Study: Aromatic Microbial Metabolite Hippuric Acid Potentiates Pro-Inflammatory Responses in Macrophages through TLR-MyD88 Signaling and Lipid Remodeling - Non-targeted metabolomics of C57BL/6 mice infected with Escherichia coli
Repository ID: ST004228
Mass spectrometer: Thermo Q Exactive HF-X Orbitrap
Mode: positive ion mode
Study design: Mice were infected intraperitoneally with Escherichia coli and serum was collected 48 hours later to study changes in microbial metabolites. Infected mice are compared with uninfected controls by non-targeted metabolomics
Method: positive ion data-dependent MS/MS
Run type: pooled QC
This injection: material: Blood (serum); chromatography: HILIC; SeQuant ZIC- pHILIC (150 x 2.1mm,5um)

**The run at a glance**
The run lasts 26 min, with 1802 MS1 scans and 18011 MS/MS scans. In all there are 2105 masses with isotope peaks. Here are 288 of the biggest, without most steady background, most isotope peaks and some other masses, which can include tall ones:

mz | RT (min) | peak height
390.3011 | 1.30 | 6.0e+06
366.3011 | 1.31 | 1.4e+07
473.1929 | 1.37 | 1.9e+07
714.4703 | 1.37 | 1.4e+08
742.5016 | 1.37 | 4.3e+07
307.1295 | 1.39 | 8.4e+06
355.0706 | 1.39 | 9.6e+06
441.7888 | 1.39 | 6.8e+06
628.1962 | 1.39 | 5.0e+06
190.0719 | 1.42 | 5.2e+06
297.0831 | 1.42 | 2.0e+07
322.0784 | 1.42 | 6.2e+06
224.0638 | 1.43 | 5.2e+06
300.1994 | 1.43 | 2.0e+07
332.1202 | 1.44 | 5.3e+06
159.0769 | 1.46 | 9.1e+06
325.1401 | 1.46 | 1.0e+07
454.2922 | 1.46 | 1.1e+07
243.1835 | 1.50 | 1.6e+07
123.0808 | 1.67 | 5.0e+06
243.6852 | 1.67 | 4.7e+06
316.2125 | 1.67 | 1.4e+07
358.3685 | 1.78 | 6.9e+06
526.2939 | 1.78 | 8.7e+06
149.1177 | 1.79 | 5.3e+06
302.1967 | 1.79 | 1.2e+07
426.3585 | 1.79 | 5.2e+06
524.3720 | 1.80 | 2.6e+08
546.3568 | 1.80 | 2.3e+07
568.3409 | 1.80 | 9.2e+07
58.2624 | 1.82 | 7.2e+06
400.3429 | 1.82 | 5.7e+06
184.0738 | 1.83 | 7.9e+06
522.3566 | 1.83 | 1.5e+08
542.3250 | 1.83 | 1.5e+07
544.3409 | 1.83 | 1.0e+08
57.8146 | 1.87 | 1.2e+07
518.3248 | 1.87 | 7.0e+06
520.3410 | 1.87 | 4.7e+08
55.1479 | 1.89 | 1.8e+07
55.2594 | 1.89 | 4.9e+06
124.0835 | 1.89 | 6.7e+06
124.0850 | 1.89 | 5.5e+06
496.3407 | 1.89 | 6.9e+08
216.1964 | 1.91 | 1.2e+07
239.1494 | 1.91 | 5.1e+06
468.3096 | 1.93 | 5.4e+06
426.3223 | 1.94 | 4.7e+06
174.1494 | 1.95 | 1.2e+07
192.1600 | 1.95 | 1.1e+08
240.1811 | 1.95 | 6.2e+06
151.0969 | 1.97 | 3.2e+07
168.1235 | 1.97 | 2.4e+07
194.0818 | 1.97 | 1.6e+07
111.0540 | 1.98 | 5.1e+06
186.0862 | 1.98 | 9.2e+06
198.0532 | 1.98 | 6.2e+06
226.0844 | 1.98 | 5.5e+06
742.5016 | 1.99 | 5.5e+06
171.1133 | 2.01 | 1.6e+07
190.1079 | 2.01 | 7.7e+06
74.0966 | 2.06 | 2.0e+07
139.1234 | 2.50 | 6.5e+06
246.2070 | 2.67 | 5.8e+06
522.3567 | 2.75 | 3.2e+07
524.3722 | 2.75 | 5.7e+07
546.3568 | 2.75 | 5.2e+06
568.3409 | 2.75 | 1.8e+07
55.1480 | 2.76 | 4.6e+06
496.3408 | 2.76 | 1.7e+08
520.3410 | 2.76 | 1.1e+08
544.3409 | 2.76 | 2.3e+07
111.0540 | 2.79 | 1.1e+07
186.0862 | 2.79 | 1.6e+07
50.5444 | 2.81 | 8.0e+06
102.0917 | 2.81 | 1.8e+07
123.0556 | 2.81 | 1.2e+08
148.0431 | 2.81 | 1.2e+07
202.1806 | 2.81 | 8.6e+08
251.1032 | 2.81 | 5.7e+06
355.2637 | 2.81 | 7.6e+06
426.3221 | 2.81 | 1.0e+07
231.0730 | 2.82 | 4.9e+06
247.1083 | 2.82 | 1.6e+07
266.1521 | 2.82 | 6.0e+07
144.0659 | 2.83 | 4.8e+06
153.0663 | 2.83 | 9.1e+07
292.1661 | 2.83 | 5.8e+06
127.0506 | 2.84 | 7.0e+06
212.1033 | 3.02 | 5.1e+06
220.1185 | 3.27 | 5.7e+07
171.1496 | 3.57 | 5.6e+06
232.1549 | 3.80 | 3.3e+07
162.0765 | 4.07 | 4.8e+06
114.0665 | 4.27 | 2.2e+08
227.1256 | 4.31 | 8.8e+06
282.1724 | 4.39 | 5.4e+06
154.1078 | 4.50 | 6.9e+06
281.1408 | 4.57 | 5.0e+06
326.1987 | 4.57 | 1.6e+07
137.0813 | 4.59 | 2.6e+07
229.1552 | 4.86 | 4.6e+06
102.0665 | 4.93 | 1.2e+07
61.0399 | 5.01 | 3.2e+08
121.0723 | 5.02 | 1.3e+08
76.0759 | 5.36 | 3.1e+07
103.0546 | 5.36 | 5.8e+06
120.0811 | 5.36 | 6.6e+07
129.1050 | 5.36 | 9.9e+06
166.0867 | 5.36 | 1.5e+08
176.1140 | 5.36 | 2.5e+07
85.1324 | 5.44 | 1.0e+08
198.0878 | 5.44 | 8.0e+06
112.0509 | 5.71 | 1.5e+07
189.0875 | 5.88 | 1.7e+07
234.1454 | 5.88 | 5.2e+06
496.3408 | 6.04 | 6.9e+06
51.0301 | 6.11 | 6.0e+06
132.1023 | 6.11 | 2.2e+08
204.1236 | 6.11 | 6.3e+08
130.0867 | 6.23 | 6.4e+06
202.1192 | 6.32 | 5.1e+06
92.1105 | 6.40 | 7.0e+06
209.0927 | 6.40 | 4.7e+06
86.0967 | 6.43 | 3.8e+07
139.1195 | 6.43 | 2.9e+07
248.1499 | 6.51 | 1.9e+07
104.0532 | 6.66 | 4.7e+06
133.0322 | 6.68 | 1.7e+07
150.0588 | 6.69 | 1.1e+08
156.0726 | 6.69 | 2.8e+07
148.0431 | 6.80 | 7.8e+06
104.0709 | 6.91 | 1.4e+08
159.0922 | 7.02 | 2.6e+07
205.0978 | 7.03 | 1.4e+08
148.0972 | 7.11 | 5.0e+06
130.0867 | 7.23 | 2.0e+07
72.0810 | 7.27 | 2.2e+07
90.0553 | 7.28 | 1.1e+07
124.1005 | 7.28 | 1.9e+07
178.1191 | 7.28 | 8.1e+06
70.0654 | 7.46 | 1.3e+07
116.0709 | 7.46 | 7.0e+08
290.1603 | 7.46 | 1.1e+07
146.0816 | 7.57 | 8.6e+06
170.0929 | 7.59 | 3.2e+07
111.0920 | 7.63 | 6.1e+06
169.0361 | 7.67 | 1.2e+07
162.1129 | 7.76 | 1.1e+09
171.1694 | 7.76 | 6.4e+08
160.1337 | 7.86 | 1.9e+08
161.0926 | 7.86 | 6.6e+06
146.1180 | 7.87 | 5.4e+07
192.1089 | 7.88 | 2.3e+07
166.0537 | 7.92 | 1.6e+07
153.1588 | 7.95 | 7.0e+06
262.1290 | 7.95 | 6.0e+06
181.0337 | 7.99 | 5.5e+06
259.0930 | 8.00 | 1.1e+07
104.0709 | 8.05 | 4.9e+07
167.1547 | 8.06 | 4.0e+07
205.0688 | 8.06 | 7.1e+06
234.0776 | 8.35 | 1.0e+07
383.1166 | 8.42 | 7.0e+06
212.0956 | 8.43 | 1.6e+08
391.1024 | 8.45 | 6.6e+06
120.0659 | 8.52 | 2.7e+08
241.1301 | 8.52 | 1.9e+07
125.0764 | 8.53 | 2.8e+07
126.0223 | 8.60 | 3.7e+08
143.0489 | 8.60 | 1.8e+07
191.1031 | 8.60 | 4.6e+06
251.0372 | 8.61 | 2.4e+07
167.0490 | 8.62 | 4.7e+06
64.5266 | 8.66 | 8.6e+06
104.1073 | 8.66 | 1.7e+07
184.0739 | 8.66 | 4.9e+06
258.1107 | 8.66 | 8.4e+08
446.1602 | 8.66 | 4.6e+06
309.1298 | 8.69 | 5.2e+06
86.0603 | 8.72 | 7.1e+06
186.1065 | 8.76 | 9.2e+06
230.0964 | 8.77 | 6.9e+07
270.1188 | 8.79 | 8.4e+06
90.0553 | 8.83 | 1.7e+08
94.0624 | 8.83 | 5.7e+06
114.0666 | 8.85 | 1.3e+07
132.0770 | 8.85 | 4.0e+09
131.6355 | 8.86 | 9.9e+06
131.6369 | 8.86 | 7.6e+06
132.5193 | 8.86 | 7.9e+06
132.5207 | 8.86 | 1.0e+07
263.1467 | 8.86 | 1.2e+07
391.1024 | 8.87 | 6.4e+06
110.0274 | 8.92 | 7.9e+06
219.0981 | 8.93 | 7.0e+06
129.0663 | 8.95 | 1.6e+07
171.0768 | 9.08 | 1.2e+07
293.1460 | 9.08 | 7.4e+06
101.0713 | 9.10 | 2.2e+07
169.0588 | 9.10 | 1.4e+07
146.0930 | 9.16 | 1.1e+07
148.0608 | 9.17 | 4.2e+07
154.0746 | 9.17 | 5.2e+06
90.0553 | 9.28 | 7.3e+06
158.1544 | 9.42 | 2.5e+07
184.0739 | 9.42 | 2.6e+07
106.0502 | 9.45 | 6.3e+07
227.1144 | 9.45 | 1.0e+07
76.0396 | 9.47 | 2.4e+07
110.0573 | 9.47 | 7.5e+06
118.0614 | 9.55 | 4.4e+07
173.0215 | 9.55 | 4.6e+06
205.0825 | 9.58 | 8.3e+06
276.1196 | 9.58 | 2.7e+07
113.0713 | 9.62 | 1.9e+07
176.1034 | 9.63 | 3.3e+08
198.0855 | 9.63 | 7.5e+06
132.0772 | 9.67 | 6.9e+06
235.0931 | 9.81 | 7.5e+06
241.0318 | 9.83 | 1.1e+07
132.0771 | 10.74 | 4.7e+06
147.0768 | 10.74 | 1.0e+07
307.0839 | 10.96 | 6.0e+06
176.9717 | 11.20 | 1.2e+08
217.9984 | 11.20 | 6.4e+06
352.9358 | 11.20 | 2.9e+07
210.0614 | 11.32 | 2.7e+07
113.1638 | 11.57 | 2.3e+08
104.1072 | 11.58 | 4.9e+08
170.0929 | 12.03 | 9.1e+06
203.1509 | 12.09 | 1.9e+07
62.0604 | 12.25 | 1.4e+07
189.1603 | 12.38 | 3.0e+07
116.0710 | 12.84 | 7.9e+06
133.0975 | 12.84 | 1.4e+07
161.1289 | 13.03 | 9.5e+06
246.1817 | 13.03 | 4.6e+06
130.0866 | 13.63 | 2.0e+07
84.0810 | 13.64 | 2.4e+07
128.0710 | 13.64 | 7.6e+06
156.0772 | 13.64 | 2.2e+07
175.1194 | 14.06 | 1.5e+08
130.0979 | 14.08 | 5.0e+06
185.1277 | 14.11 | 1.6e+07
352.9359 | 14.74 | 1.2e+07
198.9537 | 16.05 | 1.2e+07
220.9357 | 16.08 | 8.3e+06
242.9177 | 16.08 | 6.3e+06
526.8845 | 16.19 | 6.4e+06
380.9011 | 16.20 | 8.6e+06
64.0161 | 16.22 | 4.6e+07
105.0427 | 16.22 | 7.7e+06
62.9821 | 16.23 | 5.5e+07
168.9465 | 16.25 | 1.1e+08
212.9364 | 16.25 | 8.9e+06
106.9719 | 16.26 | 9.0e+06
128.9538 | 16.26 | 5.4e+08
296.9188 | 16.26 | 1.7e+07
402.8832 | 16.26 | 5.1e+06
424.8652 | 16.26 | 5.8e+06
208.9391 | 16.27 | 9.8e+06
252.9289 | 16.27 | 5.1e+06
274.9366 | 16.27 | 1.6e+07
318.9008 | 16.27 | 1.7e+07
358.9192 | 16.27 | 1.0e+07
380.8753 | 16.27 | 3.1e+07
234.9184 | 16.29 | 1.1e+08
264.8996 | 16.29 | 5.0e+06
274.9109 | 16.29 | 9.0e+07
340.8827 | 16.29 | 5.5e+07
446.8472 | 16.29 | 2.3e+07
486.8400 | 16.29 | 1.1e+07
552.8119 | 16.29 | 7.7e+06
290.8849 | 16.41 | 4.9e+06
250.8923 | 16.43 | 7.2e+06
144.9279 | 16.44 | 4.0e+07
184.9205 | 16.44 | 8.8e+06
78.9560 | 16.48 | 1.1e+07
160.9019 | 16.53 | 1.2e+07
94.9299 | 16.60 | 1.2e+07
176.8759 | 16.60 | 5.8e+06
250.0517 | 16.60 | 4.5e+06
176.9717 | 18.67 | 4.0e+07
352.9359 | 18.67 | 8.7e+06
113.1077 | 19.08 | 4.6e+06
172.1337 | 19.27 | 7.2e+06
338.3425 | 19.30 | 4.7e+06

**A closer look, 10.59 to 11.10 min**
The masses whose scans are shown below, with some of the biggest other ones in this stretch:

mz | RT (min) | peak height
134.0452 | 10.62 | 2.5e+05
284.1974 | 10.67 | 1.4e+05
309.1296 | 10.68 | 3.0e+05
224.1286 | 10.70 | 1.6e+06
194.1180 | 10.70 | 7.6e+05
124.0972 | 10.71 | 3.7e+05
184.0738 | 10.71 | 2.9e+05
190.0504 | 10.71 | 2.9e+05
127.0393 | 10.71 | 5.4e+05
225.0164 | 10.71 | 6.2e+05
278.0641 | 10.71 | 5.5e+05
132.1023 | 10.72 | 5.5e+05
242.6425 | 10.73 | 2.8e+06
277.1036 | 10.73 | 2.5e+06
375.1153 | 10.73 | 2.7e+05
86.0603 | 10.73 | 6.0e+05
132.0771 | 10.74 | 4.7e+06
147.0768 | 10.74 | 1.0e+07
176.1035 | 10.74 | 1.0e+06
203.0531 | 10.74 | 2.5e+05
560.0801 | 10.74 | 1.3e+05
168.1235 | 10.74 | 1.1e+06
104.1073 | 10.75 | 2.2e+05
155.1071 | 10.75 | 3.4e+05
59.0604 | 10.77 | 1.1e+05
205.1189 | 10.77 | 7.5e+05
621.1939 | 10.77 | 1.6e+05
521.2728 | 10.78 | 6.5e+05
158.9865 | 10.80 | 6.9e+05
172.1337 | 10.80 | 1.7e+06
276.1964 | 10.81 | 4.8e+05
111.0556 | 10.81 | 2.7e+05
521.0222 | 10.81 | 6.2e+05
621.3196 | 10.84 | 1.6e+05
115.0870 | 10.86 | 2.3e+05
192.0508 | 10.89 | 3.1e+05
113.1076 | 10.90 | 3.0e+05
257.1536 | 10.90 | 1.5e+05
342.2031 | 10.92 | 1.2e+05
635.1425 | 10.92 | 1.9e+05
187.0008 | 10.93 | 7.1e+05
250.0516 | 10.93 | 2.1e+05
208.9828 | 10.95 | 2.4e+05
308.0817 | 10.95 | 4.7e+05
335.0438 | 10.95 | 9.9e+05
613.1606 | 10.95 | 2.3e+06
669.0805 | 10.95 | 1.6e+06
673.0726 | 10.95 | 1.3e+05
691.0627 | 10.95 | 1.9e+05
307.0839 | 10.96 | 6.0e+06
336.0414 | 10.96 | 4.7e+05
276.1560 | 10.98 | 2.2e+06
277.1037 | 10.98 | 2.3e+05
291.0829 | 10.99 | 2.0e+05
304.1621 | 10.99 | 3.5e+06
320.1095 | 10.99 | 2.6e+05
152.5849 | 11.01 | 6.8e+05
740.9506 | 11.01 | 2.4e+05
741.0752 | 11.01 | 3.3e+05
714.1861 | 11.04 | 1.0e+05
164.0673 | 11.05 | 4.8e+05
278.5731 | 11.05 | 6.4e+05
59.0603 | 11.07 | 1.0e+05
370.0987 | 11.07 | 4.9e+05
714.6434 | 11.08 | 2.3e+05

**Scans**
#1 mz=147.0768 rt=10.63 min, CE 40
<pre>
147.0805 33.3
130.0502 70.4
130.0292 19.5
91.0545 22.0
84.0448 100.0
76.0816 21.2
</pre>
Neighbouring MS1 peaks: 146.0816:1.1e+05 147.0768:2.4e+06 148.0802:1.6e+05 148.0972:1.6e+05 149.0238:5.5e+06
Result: Ion C5H11N2O3+, likely [M+H]+ of C5H10N2O3; structure open. (p = 0.78). Likely class: Carboxylic acids and derivatives.
Structure candidates for C5H10N2O3 [M+H]+, most likely first:
Glutamine, NC(=O)CCC(N)C(=O)O, p=36%
none of these, p=64%

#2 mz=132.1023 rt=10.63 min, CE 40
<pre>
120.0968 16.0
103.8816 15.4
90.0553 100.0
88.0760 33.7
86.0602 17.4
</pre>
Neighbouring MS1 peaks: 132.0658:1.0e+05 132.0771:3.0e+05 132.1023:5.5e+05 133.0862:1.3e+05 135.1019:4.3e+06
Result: Fragments: 90.0553 C3H8NO2+, 88.0760 C4H10NO+, 86.0602 C4H8NO+. Ion formula C6H14NO2+; adduct and structure open. (p = 0.99)

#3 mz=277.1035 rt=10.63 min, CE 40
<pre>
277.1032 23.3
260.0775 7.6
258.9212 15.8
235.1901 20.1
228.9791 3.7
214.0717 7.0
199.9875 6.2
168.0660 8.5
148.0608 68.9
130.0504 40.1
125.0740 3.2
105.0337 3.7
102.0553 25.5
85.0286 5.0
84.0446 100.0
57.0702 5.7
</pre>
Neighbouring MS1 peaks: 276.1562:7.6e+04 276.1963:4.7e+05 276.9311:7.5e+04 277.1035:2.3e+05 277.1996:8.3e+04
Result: Peaks explained: 260.0775 C10H14NO7+, 168.0660 C8H10NO3+, 148.0608 C5H10NO4+, 130.0504 C5H8NO3+, 102.0553 C4H8NO2+, 84.0446 C4H6NO+. Likely .gamma.-Glutamyl-L-glutamic Acid, NC(CCC(=O)NC(CCC(=O)O)C(=O)O)C(=O)O (C10H16N2O7, [M+H]+). (p = 0.81) Likely class: Carboxylic acids and derivatives. The spectrum may be mixed.
Structure candidates for C10H16N2O7 [M+H]+, most likely first:
.gamma.-Glutamyl-L-glutamic Acid, NC(CCC(=O)NC(CCC(=O)O)C(=O)O)C(=O)O, p=81%
Glu-glu, NC(CCC(=O)O)C(=O)NC(CCC(=O)O)C(=O)O, p=5%
none of these, p=14%

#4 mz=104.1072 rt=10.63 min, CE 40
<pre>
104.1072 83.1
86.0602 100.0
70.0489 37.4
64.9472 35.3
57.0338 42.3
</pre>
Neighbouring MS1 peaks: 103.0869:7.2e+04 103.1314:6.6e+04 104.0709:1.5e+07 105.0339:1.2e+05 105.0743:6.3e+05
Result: Best ion formula, uncertain: C5H14NO+. Much of the strong signal is not assigned to this ion. The spectrum may be mixed.

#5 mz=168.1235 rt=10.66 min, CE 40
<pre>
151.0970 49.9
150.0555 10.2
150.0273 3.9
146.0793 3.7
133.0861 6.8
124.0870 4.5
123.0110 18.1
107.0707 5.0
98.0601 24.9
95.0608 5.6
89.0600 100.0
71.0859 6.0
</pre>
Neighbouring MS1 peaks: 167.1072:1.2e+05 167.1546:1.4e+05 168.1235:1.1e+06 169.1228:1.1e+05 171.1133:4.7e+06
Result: Ion formula C6H18NO4+; adduct and structure open. (p = 1.00) Likely class: Organooxygen compounds.

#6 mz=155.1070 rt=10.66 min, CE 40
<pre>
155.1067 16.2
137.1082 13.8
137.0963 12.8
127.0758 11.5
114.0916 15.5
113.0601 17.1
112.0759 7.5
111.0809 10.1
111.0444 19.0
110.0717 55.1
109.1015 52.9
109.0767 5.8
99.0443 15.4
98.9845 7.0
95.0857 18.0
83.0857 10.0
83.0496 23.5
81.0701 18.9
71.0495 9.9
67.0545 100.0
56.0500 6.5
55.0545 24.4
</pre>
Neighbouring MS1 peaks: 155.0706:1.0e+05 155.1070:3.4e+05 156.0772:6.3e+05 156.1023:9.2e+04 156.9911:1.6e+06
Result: Ion C9H15O2+, likely [M+H]+ of C9H14O2; structure open. (p = 0.83).
Structure candidates for C9H14O2 [M+H]+, most likely first:
5-pentyl-3H-furan-2-one, CCCCCC1=CCC(=O)O1, p=6%
none of these, p=94%

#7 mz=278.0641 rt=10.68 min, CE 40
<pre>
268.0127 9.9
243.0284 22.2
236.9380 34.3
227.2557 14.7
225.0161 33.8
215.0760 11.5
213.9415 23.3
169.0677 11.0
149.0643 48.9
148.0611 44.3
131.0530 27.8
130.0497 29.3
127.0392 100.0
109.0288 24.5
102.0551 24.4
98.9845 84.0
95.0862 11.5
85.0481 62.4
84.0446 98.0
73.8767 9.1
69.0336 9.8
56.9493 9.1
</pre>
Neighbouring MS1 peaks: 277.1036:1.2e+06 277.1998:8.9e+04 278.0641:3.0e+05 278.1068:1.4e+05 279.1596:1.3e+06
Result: Ion formula C6H17NO9P+; adduct and structure open. (p = 0.96)

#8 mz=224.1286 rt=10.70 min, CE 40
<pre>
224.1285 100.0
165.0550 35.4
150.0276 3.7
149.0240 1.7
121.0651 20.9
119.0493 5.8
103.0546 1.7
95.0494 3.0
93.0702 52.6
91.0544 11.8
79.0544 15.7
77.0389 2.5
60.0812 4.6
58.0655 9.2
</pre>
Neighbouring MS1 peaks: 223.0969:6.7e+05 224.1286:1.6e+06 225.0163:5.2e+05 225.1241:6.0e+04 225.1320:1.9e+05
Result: Ion formula C12H18NO3+; adduct and structure open. (p = 1.00).
Structure candidates for C12H18NO3 [M]+, most likely first:
tyrosine betaine, C[N+](C)(C)C(Cc1ccc(O)cc1)C(=O)O, p=10%
C[N+](C)(C)CC(OC(=O)O)c1ccccc1 (in silico), p=5%
none of these, p=85%

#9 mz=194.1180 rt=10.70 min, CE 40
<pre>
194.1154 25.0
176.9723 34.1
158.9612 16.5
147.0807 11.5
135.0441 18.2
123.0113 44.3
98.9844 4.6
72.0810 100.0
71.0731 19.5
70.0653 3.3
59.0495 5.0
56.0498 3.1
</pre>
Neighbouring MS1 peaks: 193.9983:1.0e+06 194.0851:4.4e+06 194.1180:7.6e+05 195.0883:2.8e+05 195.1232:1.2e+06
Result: By mass alone: 72.0810 C4H10N+. The spectrum may be mixed.

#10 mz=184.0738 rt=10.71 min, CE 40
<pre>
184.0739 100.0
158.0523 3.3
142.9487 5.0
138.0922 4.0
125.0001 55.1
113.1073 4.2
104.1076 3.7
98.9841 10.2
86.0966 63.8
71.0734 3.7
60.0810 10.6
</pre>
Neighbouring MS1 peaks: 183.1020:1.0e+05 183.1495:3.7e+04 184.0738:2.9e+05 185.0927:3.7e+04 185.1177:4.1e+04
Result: Assigned product ions: 125.0001 C2H6O4P+, 86.0966 C5H12N+, 60.0810 C3H10N+. Ion formula C5H15NO4P+; adduct and structure open. (p = 1.00)

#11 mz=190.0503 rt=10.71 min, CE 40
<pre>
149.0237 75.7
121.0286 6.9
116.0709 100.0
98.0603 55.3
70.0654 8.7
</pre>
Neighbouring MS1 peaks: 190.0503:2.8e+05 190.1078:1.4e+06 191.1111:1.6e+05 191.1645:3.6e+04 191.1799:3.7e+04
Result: Best ion formula, uncertain: C10H8NO3+. The spectrum may be mixed.

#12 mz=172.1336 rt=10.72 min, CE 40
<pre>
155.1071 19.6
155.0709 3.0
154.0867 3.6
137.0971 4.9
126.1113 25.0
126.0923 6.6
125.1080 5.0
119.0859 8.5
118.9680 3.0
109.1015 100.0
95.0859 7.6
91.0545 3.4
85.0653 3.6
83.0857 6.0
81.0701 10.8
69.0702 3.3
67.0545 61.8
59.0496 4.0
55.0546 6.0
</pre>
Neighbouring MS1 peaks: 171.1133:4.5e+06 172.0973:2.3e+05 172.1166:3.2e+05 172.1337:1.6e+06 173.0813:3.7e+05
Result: Ion formula C9H18NO2+; adduct and structure open. (p = 1.00)

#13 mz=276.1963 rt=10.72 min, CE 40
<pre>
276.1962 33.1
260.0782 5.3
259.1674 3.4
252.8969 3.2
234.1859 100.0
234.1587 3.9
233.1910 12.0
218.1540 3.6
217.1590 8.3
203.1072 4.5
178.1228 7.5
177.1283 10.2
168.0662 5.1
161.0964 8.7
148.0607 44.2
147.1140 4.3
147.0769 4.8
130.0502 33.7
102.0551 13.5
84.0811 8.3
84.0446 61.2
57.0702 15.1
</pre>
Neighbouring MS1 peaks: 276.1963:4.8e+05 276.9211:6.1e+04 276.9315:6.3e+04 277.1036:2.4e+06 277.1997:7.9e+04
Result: Ion formula C17H26NO2+; adduct and structure open. (p = 0.93)

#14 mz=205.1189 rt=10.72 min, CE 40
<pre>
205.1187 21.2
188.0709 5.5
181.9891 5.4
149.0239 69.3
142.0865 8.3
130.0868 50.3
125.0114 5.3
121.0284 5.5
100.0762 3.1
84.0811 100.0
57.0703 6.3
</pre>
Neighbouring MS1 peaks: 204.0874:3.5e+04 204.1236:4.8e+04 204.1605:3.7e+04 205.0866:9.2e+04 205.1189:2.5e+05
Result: Ion C8H17N2O4+, likely [M+H]+ of C8H16N2O4; structure open. (p = 0.99). Likely class: Carboxylic acids and derivatives.
Structure candidates for C8H16N2O4 [M+H]+, most likely first:
CML - carboxymethyl lysine, NC(CCCCNCC(=O)O)C(=O)O, p=26%
none of these, p=74%

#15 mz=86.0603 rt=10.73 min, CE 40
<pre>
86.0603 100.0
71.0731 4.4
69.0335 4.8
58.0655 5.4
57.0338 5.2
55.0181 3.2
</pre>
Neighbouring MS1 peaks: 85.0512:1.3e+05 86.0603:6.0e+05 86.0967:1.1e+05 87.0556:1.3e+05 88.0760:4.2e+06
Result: Ion C4H8NO+, likely [M+H]+ of C4H7NO; structure open. (p = 0.92)

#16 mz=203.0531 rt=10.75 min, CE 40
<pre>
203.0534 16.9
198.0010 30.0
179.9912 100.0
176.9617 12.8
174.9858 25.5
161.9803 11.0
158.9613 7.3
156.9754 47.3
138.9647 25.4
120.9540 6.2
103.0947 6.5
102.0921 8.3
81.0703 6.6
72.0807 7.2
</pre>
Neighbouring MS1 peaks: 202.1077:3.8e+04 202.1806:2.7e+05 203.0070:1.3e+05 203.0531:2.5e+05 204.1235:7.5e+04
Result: Not annotated.

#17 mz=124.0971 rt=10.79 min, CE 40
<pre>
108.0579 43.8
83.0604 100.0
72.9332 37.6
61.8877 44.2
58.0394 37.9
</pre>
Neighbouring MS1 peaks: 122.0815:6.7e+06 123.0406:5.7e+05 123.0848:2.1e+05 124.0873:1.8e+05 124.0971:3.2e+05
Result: Best ion formula, uncertain: C4H14NO3+. Another ion of the same compound would help confirm this. The spectrum may be mixed.

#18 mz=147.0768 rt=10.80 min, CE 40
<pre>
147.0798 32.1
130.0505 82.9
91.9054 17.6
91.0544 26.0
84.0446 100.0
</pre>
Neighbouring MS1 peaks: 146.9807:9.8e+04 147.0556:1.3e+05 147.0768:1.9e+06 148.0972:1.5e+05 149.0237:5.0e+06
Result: Ion formula C5H11N2O3+; adduct and structure open. (p = 1.00).
Structure candidates for C5H10N2O3 [M+H]+, most likely first:
Glutamine, NC(=O)CCC(N)C(=O)O, p=7%
2,3-diamino-4-oxopentanoic acid, CC(=O)C(N)C(N)C(=O)O, p=6%
none of these, p=87%

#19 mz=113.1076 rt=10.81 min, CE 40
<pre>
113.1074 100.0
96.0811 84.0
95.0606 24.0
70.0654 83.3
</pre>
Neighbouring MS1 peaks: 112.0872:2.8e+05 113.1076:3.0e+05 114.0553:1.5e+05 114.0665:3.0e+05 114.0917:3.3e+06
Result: Ion C6H13N2+, likely [M+H]+ of C6H12N2; structure open. (p = 0.88)

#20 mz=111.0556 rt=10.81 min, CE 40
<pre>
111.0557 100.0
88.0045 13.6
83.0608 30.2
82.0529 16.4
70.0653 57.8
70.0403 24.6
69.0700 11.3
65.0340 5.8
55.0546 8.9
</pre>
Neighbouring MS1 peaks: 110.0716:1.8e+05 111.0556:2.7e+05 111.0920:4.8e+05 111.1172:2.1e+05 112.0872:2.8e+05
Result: Assigned ions: 83.0608 C4H7N2+, 55.0546 C4H7+. Ion C5H7N2O+, likely [M+H]+ of C5H6N2O; structure open. The spectrum may be mixed.

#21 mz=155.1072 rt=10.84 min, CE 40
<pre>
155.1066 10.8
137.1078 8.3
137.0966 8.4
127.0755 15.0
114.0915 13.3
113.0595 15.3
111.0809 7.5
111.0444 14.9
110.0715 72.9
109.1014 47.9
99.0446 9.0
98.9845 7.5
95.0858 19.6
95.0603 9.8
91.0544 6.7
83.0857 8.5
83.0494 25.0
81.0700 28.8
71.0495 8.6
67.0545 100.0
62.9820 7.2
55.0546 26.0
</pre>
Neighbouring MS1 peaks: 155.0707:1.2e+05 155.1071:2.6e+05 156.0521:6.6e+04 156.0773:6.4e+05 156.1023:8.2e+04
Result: Ion C9H15O2+, likely [M+H]+ of C9H14O2; structure open. (p = 0.85).
Structure candidates for C9H14O2 [M+H]+, most likely first:
5-pentyl-3H-furan-2-one, CCCCCC1=CCC(=O)O1, p=6%
none of these, p=94%

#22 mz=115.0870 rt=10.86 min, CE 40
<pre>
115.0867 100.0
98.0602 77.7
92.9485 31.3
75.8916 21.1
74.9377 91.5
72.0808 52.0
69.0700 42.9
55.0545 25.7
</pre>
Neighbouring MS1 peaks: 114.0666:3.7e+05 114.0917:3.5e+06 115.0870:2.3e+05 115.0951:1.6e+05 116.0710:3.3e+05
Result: Precursor loses NH3 to 98.0602, HNCO to 72.0808. By mass alone: 98.0602 C5H8NO+, 72.0808 C4H10N+, 69.0700 C5H9+, 55.0545 C4H7+. The spectrum may be mixed.

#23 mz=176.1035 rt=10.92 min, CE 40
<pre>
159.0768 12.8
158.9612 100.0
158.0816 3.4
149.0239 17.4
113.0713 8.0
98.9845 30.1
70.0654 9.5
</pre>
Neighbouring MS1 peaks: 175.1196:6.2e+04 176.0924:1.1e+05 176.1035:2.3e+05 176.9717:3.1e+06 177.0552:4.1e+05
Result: Likely Citrulline, NC(=O)NCCCC(N)C(=O)O (C6H13N3O3, [M+H]+). Much of the strong signal is not assigned to this ion.

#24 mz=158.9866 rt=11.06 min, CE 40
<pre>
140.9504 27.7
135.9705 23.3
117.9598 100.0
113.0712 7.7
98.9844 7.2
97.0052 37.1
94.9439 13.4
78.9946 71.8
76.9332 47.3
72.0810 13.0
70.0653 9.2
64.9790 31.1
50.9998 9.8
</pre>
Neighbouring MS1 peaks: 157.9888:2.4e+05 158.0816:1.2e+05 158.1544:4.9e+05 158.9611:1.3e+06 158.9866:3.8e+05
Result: Likely inorganic or metal-containing ion. (p = 0.80) The spectrum may be mixed.

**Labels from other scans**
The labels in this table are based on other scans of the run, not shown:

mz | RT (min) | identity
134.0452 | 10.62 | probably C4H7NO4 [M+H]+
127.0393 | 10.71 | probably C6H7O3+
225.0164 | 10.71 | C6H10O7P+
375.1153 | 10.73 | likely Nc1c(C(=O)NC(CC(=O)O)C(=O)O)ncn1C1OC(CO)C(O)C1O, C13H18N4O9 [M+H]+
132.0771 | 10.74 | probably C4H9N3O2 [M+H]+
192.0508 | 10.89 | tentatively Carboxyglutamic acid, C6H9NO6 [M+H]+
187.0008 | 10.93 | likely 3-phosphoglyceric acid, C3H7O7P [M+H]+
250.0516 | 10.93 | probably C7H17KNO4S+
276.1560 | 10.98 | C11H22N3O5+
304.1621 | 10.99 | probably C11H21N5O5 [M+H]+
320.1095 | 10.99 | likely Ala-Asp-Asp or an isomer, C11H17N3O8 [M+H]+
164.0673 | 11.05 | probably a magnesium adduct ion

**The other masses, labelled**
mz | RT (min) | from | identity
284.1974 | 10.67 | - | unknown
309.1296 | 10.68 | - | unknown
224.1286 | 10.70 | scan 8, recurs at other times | C12H18NO3+ (perhaps background, or a peak's tail)
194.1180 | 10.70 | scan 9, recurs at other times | unknown (perhaps background, or a peak's tail)
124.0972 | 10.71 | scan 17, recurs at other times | tentatively C4H14NO3+ (the spectrum may be mixed) (perhaps background, or a peak's tail)
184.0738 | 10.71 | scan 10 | C5H15NO4P+
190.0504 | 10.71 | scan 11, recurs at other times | tentatively C10H8NO3+ (the spectrum may be mixed) (perhaps background, or a peak's tail)
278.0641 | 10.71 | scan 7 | C6H17NO9P+
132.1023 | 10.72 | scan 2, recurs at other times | C6H14NO2+ (perhaps background, or a peak's tail)
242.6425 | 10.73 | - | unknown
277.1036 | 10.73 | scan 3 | likely .gamma.-Glutamyl-L-glutamic Acid, C10H16N2O7 [M+H]+ (the spectrum may be mixed)
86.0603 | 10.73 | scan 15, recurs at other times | probably C4H7NO [M+H]+ (perhaps background, or a peak's tail)
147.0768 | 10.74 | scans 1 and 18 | probably C5H10N2O3 [M+H]+
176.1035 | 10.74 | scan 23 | likely Citrulline, C6H13N3O3 [M+H]+ (the spectrum may be mixed)
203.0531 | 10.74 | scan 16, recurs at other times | unknown (perhaps background, or a peak's tail)
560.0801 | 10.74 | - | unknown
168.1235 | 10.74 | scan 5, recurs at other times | C6H18NO4+ (perhaps background, or a peak's tail)
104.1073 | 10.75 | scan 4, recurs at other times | tentatively C5H14NO+ (the spectrum may be mixed) (perhaps background, or a peak's tail)
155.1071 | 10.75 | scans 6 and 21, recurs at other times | probably C9H14O2 [M+H]+ (perhaps background, or a peak's tail)
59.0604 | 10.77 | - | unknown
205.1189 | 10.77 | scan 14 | probably C8H16N2O4 [M+H]+
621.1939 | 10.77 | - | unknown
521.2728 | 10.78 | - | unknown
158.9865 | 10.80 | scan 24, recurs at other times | probably an inorganic or metal-containing ion (perhaps background, or a peak's tail)
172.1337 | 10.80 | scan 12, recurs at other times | C9H18NO2+ (perhaps background, or a peak's tail)
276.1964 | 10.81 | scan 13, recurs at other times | C17H26NO2+ (perhaps background, or a peak's tail)
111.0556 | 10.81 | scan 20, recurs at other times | probably C5H6N2O [M+H]+ (the spectrum may be mixed) (perhaps background, or a peak's tail)
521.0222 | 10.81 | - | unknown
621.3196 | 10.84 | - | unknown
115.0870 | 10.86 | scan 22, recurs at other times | unknown (perhaps background, or a peak's tail)
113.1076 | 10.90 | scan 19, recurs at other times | probably C6H12N2 [M+H]+ (perhaps background, or a peak's tail)
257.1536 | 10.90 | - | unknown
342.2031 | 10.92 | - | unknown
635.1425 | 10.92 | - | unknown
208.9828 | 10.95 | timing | probably [M+Na]+ of the molecule that gives 187.0008 (likely 3-phosphoglyceric acid)
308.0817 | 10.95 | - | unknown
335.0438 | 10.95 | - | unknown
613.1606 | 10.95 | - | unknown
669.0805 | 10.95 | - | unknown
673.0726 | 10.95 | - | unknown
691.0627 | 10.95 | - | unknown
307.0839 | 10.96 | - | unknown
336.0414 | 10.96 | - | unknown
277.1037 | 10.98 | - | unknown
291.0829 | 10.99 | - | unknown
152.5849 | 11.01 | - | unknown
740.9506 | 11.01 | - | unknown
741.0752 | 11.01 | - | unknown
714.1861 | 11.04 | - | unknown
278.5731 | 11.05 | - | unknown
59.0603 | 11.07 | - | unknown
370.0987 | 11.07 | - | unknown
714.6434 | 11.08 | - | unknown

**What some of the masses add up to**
- At 10.93 min, 2 masses probably come from one molecule, likely 3-phosphoglyceric acid (C3H7O7P): 187.0008 [M+H]+ and 208.9828 [M+Na]+.